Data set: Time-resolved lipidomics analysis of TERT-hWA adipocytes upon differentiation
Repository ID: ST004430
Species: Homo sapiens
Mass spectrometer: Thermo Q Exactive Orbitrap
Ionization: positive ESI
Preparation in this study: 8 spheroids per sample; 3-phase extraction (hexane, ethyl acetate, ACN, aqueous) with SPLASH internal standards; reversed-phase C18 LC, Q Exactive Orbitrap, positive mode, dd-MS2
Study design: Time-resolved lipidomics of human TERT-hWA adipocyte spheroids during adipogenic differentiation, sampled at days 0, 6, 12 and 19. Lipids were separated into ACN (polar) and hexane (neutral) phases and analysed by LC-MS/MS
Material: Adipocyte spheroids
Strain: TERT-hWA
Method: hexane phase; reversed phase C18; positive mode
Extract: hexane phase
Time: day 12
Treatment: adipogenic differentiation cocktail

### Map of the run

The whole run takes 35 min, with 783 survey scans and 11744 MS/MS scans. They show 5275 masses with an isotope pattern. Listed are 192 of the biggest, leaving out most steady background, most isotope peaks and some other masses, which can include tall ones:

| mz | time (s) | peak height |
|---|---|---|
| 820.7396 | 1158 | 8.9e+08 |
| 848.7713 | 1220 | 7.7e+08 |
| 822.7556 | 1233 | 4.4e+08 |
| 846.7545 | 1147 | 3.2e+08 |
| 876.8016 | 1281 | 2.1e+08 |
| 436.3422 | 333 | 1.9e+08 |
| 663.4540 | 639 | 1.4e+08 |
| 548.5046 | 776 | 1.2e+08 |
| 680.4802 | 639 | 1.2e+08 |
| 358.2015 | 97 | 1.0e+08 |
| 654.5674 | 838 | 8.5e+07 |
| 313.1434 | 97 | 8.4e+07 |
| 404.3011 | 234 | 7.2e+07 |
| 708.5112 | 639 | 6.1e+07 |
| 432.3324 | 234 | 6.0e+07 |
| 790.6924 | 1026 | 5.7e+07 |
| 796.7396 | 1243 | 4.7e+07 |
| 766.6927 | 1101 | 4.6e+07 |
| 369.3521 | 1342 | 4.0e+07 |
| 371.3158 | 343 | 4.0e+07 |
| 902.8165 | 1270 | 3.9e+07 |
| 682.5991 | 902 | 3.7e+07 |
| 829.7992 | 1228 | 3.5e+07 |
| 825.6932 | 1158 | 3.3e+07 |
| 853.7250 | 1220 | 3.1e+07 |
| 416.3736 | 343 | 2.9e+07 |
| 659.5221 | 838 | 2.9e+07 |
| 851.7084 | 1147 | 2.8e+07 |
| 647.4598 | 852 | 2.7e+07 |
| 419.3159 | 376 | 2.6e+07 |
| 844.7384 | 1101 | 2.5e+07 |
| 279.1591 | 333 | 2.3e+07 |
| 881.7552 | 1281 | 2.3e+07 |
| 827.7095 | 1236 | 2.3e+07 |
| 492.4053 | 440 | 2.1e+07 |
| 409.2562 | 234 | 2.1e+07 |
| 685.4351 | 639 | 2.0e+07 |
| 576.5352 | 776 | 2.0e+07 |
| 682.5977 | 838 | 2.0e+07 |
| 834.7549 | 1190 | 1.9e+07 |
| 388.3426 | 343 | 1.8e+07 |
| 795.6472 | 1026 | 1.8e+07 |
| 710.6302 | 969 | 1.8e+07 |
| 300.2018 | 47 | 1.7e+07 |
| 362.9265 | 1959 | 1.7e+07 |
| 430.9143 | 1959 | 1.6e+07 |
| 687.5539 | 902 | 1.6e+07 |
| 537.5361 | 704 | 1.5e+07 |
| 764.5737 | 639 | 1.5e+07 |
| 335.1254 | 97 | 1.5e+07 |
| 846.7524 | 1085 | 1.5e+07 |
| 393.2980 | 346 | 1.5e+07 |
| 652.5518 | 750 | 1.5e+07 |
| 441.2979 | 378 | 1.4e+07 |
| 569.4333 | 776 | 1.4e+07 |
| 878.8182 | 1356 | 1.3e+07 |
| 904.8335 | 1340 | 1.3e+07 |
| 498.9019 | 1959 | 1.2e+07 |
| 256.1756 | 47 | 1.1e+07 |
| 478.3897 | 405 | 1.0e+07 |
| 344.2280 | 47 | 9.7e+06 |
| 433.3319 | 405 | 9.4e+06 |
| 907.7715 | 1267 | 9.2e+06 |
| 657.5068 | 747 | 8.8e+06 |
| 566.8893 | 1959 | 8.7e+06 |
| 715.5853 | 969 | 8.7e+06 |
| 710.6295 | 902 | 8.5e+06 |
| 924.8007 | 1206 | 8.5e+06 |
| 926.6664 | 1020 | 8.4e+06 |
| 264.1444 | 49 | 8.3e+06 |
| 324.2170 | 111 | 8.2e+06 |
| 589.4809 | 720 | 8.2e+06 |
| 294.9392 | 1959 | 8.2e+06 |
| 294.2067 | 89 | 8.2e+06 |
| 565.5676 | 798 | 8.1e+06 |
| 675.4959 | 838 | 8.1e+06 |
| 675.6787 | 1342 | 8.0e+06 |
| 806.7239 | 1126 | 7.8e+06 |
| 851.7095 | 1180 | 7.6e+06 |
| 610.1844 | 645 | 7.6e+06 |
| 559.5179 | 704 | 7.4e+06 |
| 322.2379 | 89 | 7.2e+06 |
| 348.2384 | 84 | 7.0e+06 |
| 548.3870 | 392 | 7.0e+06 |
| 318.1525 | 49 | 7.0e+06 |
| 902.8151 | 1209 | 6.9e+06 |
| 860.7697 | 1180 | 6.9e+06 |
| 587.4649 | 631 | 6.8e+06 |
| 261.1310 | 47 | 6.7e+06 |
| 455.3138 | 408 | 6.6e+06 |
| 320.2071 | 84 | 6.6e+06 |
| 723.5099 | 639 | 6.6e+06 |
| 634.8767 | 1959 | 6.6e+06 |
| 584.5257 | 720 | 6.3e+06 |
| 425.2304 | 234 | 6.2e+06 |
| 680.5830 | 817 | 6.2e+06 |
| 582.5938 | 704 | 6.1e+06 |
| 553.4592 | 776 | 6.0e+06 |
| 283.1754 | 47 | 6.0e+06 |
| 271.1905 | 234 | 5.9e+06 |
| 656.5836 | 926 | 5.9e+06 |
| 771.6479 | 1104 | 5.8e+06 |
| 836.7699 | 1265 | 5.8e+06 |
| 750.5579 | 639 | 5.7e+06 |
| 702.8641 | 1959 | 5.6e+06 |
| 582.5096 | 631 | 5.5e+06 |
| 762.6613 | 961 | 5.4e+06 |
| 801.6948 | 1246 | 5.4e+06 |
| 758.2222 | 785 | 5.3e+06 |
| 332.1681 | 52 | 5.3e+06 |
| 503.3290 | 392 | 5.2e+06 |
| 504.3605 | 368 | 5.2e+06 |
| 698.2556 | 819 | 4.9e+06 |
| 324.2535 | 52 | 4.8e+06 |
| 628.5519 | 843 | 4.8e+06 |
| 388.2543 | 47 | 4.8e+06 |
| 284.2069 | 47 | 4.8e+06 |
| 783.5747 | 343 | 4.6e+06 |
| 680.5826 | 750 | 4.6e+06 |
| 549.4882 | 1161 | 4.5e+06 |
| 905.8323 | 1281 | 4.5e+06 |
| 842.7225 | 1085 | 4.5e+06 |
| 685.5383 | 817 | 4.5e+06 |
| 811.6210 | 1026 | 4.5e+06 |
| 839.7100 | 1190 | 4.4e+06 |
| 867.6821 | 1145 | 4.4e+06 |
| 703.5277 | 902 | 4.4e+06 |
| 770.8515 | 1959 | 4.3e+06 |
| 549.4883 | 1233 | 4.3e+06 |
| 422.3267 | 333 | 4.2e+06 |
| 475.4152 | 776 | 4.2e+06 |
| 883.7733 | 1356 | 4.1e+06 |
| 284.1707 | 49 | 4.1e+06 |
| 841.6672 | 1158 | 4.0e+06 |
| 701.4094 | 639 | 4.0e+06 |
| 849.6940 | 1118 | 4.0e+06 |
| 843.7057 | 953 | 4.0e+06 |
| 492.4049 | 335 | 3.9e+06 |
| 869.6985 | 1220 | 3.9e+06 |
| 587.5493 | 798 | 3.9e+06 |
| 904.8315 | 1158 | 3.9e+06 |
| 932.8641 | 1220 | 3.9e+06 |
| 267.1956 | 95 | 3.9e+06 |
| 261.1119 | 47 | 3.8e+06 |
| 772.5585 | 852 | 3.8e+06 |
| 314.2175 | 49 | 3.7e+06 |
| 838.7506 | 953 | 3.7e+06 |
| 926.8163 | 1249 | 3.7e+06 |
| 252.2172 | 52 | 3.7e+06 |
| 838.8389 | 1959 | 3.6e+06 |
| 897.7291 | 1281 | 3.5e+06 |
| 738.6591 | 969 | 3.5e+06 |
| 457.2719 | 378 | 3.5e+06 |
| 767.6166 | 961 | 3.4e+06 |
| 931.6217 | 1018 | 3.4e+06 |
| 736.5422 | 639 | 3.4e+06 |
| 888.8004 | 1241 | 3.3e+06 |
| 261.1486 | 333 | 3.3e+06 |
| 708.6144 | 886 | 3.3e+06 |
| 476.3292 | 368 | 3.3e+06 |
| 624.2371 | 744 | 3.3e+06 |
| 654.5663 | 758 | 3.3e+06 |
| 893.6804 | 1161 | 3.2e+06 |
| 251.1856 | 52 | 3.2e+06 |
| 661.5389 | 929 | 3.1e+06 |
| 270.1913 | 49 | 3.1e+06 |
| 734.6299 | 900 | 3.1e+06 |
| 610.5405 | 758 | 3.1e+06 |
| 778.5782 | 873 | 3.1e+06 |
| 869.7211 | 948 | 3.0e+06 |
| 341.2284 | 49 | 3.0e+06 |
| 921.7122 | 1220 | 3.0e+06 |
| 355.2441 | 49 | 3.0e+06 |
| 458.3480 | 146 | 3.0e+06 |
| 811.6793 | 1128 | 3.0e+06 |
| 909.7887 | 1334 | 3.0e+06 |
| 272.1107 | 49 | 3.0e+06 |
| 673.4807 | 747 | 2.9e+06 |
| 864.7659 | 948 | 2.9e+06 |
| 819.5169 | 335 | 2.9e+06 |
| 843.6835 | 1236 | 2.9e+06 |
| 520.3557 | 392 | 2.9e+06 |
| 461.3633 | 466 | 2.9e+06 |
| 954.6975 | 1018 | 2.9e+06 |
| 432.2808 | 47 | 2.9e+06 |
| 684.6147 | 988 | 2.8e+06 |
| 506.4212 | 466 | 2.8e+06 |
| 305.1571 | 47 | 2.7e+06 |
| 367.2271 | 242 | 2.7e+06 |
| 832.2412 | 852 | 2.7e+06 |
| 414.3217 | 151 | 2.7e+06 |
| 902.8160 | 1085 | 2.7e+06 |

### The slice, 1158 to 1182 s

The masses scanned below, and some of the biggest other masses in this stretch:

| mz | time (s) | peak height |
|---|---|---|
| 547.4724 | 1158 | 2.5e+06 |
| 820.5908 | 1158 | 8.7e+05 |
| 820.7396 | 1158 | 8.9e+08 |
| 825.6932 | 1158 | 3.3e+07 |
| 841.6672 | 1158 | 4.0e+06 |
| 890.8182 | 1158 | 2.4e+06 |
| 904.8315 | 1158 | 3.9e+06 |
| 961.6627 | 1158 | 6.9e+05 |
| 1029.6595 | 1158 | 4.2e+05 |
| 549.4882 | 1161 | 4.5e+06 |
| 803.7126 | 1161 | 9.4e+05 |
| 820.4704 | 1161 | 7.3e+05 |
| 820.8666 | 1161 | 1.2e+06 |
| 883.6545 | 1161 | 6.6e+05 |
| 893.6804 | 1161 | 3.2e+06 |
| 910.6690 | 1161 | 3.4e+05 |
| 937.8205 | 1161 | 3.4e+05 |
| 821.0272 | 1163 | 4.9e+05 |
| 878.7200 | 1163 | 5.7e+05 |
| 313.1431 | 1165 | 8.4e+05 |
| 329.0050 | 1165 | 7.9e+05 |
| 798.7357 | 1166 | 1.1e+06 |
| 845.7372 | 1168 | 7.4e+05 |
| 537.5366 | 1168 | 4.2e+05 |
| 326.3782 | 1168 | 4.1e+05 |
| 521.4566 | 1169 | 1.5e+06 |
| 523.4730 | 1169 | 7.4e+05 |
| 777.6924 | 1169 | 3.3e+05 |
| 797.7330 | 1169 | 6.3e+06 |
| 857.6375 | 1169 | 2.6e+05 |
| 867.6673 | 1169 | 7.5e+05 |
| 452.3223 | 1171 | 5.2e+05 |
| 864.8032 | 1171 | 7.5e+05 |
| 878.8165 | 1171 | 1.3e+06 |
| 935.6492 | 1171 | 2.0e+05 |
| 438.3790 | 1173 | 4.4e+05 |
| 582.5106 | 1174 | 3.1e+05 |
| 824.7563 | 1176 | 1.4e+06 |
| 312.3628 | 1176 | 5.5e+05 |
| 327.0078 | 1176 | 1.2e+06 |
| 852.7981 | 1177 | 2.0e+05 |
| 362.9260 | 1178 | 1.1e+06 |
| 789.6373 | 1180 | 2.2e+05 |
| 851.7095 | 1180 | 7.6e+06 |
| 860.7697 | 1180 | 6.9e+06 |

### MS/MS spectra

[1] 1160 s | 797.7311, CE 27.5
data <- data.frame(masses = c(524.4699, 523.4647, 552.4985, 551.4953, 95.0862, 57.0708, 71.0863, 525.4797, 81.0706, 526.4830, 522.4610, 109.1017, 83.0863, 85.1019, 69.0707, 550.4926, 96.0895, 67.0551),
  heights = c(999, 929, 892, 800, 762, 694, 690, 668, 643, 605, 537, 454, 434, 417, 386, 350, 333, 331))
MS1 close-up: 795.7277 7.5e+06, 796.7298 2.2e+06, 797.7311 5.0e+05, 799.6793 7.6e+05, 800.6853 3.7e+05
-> Ion formula probably C48H97N2O6+. Another ion of the same compound would help confirm this. Confidence 0.64.
Peak formulas, by exact mass: 57.0708: C4H9+; 67.0551: C5H7+; 69.0707: C5H9+; 71.0863: C5H11+; 81.0706: C6H9+; 83.0863: C6H11+; 85.1019: C6H13+; 95.0862: C7H11+; 109.1017: C8H13+; 524.4699: C32H62NO4+

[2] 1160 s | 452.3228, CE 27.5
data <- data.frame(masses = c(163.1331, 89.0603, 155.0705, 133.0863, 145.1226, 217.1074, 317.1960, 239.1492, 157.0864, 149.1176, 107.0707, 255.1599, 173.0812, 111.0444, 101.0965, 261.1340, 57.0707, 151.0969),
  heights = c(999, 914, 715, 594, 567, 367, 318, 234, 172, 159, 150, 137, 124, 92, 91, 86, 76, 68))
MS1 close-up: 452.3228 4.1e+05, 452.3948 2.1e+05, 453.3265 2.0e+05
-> Likely Bis[2-(2-butoxyethoxy)ethyl] hexandioate, CCCCOCCOCCOC(=O)CCCCC(=O)OCCOCCOCCCC (C22H42O8, [M+NH4]+). Confidence 0.72.
Structure candidates for C22H42O8 [M+NH4]+, most likely first: Bis[2-(2-butoxyethoxy)ethyl] hexandioate, CCCCOCCOCCOC(=O)CCCCC(=O)OCCOCCOCCCC (0.72); none of these (0.28)
Peak formulas, by exact mass: 57.0707: C4H9+ (*CCCC); 89.0603: C4H9O2+; 101.0965: C6H13O+ (*CCOCCCC); 107.0707: C4H11O3+; 111.0444: C6H7O2+; 133.0863: C6H13O3+; 145.1226: C8H17O2+ (*CCOCCOCCCC); 149.1176: C7H17O3+; 151.0969: C6H15O4+; 155.0705: C8H11O3+; 157.0864: C8H13O3+; 163.1331: C8H19O3+ (*OCCOCCOCCCC); 173.0812: C8H13O4+; 217.1074: C10H17O5+; 239.1492: C10H23O6+

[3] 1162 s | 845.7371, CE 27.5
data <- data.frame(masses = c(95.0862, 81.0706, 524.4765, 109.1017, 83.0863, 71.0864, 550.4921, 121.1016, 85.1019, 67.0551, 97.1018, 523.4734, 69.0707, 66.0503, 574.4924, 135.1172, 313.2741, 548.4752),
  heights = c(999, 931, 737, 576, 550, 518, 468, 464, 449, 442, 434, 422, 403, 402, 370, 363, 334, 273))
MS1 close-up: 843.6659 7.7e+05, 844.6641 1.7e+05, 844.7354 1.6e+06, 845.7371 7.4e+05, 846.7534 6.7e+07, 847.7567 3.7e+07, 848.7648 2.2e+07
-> Low-mass fragments fit 135.1172 C10H15+, 121.1016 C9H13+, 109.1017 C8H13+, 97.1018 C7H13+, 95.0862 C7H11+, 85.1019 C6H13+, 83.0863 C6H11+, 81.0706 C6H9+, 71.0864 C5H11+, 69.0707 C5H9+, 67.0551 C5H7+. No confident formula. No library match.

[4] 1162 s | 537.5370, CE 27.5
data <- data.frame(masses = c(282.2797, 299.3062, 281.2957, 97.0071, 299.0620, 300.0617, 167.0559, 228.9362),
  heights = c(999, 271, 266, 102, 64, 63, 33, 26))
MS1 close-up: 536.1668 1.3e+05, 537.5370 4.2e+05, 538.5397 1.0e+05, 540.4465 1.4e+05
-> Ranked ion formulas (unconfirmed): C34H69N2O2+, score 0.44. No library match.

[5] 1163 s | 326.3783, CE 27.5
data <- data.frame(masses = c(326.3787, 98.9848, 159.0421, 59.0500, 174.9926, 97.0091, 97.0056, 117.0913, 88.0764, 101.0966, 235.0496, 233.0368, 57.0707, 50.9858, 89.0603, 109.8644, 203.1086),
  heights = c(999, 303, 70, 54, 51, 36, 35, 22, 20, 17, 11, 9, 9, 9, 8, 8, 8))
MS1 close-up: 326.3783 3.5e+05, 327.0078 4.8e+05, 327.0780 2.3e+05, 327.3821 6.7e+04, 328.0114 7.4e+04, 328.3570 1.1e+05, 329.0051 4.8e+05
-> Low-mass fragments fit 101.0966 C6H13O+, 88.0764 C4H10NO+, 59.0500 C3H7O+. No confident formula. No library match.

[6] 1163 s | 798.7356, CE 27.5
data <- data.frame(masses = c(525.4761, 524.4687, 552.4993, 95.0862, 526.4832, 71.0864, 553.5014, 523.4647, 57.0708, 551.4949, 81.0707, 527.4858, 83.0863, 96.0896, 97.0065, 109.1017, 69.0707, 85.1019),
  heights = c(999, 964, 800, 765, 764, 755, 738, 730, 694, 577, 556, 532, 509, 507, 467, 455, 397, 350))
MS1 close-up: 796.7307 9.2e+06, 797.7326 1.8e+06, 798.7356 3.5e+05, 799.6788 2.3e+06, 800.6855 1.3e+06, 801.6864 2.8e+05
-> Low-mass fragments fit 109.1017 C8H13+, 95.0862 C7H11+, 85.1019 C6H13+, 83.0863 C6H11+, 81.0707 C6H9+, 71.0864 C5H11+, 69.0707 C5H9+, 57.0708 C4H9+. No confident formula. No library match.

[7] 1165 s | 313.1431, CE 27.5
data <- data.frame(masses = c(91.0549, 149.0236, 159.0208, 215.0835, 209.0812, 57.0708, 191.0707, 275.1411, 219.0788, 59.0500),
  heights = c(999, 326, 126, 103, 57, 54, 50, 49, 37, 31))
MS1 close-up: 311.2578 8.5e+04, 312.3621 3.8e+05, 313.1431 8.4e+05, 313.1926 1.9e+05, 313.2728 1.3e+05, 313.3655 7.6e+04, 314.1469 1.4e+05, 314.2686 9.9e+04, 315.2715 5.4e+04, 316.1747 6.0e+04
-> [M+H]+ of C19H20O4; probably Benzyl butyl phthalate, CCCCOC(=O)c1ccccc1C(=O)OCc1ccccc1 or a near isomer. Confidence 0.83. Class: Benzene and substituted derivatives.
Peak formulas, by exact mass: 57.0708: C4H9+; 91.0549: C7H7+; 149.0236: C8H5O3+; 191.0707: C11H11O3+; 209.0812: C11H13O4+

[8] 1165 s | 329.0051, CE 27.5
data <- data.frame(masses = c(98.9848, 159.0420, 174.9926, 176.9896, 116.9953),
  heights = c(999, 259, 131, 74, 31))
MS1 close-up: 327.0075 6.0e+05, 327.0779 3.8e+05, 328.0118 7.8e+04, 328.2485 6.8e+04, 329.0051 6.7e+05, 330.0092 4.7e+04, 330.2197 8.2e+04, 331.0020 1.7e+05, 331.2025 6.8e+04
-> Ion formula probably C9H19Cl3O4P+. The selected precursor is its M+2 isotope peak.

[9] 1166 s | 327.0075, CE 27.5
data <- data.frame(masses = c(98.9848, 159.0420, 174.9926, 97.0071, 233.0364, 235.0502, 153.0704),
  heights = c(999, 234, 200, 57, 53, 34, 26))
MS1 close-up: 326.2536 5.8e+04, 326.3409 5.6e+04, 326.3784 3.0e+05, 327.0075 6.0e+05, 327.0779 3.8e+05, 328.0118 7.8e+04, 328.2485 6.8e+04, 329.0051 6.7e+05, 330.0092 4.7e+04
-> Ion formula probably C9H19Cl3O4P+.

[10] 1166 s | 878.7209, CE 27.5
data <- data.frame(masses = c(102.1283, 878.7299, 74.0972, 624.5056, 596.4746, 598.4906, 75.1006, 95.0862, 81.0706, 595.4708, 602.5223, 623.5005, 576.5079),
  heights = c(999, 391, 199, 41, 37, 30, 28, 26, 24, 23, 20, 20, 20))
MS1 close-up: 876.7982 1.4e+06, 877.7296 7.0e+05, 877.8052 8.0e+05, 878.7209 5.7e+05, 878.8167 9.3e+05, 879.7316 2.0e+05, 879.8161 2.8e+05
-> Low-mass fragments fit 102.1283 C6H16N+, 74.0972 C4H12N+. No confident formula. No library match. The spectrum may be mixed.

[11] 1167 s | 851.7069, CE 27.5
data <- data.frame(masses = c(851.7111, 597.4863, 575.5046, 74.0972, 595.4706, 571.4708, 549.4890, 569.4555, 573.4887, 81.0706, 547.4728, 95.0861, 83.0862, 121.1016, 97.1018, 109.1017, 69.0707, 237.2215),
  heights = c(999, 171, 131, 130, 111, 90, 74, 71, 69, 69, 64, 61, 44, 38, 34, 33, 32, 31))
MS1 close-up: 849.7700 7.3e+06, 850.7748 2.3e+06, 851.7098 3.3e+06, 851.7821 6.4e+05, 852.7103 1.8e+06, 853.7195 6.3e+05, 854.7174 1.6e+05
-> C53H96NaO6+; most likely C53H96O6 as [M+Na]+. No structure assigned. Confidence 0.88. Class: Glycerolipids.
Peak formulas, by exact mass: 69.0707: C5H9+; 81.0706: C6H9+; 83.0862: C6H11+; 95.0861: C7H11+; 97.1018: C7H13+; 109.1017: C8H13+; 121.1016: C9H13+; 237.2215: C16H29O+; 569.4555: C35H62NaO4+; 571.4708: C35H64NaO4+; 595.4706: C37H64NaO4+; 597.4863: C37H66NaO4+; 851.7111: precursor

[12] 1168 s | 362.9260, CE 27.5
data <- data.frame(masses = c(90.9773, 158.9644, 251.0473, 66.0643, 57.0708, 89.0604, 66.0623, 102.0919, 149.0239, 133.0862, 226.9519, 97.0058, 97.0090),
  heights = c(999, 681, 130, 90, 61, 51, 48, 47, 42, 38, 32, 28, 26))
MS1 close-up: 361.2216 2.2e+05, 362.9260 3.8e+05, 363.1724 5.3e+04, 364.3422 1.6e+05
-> Likely salt cluster ion. Confidence 0.94.

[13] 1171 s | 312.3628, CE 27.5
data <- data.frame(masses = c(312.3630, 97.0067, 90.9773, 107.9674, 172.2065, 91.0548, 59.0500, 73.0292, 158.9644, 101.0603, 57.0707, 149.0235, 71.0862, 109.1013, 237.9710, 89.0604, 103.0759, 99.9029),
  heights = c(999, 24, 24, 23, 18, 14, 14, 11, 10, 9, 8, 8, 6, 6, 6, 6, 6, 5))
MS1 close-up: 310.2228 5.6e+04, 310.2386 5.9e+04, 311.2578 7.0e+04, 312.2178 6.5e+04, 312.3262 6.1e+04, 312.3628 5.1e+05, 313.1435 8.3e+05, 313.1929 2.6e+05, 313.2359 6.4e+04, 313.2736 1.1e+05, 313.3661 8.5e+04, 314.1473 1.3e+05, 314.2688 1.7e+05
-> Ion formula probably C21H46N+. This scan alone may not settle the call.

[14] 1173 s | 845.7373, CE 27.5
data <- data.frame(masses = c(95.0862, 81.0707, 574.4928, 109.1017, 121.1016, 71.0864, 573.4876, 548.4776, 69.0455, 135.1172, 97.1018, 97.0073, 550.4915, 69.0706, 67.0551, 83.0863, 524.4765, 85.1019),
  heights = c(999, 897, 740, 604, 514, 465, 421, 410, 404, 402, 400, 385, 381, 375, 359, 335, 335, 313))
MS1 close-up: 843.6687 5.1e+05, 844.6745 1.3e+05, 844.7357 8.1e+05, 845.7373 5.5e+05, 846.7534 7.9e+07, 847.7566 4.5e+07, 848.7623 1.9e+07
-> Low-mass fragments fit 135.1172 C10H15+, 121.1016 C9H13+, 109.1017 C8H13+, 97.1018 C7H13+, 95.0862 C7H11+, 85.1019 C6H13+, 83.0863 C6H11+, 81.0707 C6H9+, 71.0864 C5H11+, 69.0706 C5H9+, 69.0455 C3H5N2+, 67.0551 C5H7+. No confident formula. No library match.

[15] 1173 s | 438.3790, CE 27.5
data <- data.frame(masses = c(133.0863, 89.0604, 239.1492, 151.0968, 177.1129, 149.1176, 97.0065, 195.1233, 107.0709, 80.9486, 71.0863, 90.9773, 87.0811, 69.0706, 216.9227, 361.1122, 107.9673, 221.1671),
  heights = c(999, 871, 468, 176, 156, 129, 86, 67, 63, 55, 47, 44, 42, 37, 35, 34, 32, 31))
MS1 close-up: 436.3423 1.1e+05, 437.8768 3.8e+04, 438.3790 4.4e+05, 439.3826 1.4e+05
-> C23H52NO6+; most likely C23H48O6 as [M+NH4]+. No structure assigned. Confidence 0.88. Class: Organooxygen compounds.
Structure candidates for C23H48O6 [M+NH4]+, most likely first: 2-[2-[2-[2-(2-tridecoxyethoxy)ethoxy]ethoxy]ethoxy]ethanol, CCCCCCCCCCCCCOCCOCCOCCOCCOCCO (0.13); CCCCCCCCCCCC(C)OCCOCCOCCOCCOCCO (in silico) (0.08); CCCCCCCC(CCCCC)OCCOCCOCCOCCOCCO (0.03); none of these (0.76)
Peak formulas, by exact mass: 71.0863: C5H11+; 87.0811: C5H11O+; 107.0709: C4H11O3+; 149.1176: C7H17O3+; 151.0968: C6H15O4+; 195.1233: C8H19O5+; 239.1492: C10H23O6+

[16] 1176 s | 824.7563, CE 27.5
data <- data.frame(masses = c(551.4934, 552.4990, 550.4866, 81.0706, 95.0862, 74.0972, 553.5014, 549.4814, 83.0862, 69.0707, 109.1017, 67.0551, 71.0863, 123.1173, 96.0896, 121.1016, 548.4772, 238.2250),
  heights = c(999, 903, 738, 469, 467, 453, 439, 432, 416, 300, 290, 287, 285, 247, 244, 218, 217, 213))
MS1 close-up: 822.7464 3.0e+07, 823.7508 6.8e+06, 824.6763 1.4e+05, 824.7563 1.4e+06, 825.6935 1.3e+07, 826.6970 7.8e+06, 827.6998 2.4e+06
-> Low-mass fragments fit 123.1173 C9H15+, 121.1016 C9H13+, 109.1017 C8H13+, 95.0862 C7H11+, 83.0862 C6H11+, 81.0706 C6H9+, 74.0972 C4H12N+, 71.0863 C5H11+, 69.0707 C5H9+, 67.0551 C5H7+. No confident formula. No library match.

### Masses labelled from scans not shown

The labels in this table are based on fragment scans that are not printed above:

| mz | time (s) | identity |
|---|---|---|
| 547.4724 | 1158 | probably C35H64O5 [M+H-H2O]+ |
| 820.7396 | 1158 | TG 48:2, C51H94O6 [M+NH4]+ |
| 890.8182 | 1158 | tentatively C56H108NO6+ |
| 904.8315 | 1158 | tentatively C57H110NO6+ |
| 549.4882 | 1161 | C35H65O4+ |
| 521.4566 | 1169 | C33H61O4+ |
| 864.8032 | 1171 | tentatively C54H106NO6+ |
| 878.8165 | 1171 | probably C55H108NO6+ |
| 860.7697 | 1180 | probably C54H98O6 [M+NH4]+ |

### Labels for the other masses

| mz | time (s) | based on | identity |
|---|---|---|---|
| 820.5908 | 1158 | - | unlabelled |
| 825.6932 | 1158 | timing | probably [M+Na]+ of the molecule that gives 820.7396 (TG 48:2) |
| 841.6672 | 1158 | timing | probably [M+K]+ of the molecule that gives 820.7396 (TG 48:2) |
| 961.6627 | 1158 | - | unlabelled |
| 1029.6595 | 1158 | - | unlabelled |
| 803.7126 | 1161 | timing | probably [M+H]+ of the molecule that gives 820.7396 (TG 48:2) |
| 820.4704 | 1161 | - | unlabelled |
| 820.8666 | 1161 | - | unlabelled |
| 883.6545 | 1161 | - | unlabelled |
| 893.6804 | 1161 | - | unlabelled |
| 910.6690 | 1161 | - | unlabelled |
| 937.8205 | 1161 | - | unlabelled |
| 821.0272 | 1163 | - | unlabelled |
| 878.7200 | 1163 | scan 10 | unlabelled |
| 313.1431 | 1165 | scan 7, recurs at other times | likely Benzyl butyl phthalate or an isomer, C19H20O4 [M+H]+, usually a lab contaminant (perhaps background, or a peak's tail) |
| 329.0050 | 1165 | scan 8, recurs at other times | perhaps an isotope peak of C9H19Cl3O4P+ (perhaps background, or a peak's tail) |
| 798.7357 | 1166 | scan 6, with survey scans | probably an isotope peak of 794.7241 |
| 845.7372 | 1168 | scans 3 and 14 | unlabelled |
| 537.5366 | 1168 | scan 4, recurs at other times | unlabelled (perhaps background, or a peak's tail) |
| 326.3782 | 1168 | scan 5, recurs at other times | unlabelled (perhaps background, or a peak's tail) |
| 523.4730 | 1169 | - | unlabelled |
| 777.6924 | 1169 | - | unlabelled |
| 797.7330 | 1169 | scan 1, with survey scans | probably an isotope peak of 794.7241, and not the ion that its scan alone suggests |
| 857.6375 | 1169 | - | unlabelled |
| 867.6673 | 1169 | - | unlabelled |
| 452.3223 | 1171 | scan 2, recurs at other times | likely Bis[2-(2-butoxyethoxy)ethyl] hexandioate, C22H42O8 [M+NH4]+, usually a lab contaminant (perhaps background, or a peak's tail) |
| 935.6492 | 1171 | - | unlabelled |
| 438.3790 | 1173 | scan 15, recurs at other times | probably C23H48O6 [M+NH4]+ (perhaps background, or a peak's tail) |
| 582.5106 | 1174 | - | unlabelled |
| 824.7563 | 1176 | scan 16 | unlabelled |
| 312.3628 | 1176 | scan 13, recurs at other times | tentatively C21H46N+ (perhaps background, or a peak's tail) |
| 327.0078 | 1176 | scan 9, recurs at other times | tentatively C9H19Cl3O4P+ (perhaps background, or a peak's tail) |
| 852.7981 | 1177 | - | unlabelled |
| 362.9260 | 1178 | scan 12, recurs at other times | probably a salt cluster ion (perhaps background, or a peak's tail) |
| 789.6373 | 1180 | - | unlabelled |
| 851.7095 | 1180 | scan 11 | probably C53H96O6 [M+Na]+ |

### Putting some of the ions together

- At 1158 s, 4 masses probably come from one molecule, TG 48:2 (C51H94O6): 820.7396 [M+NH4]+, 803.7126 [M+H]+, 825.6932 [M+Na]+ and 841.6672 [M+K]+.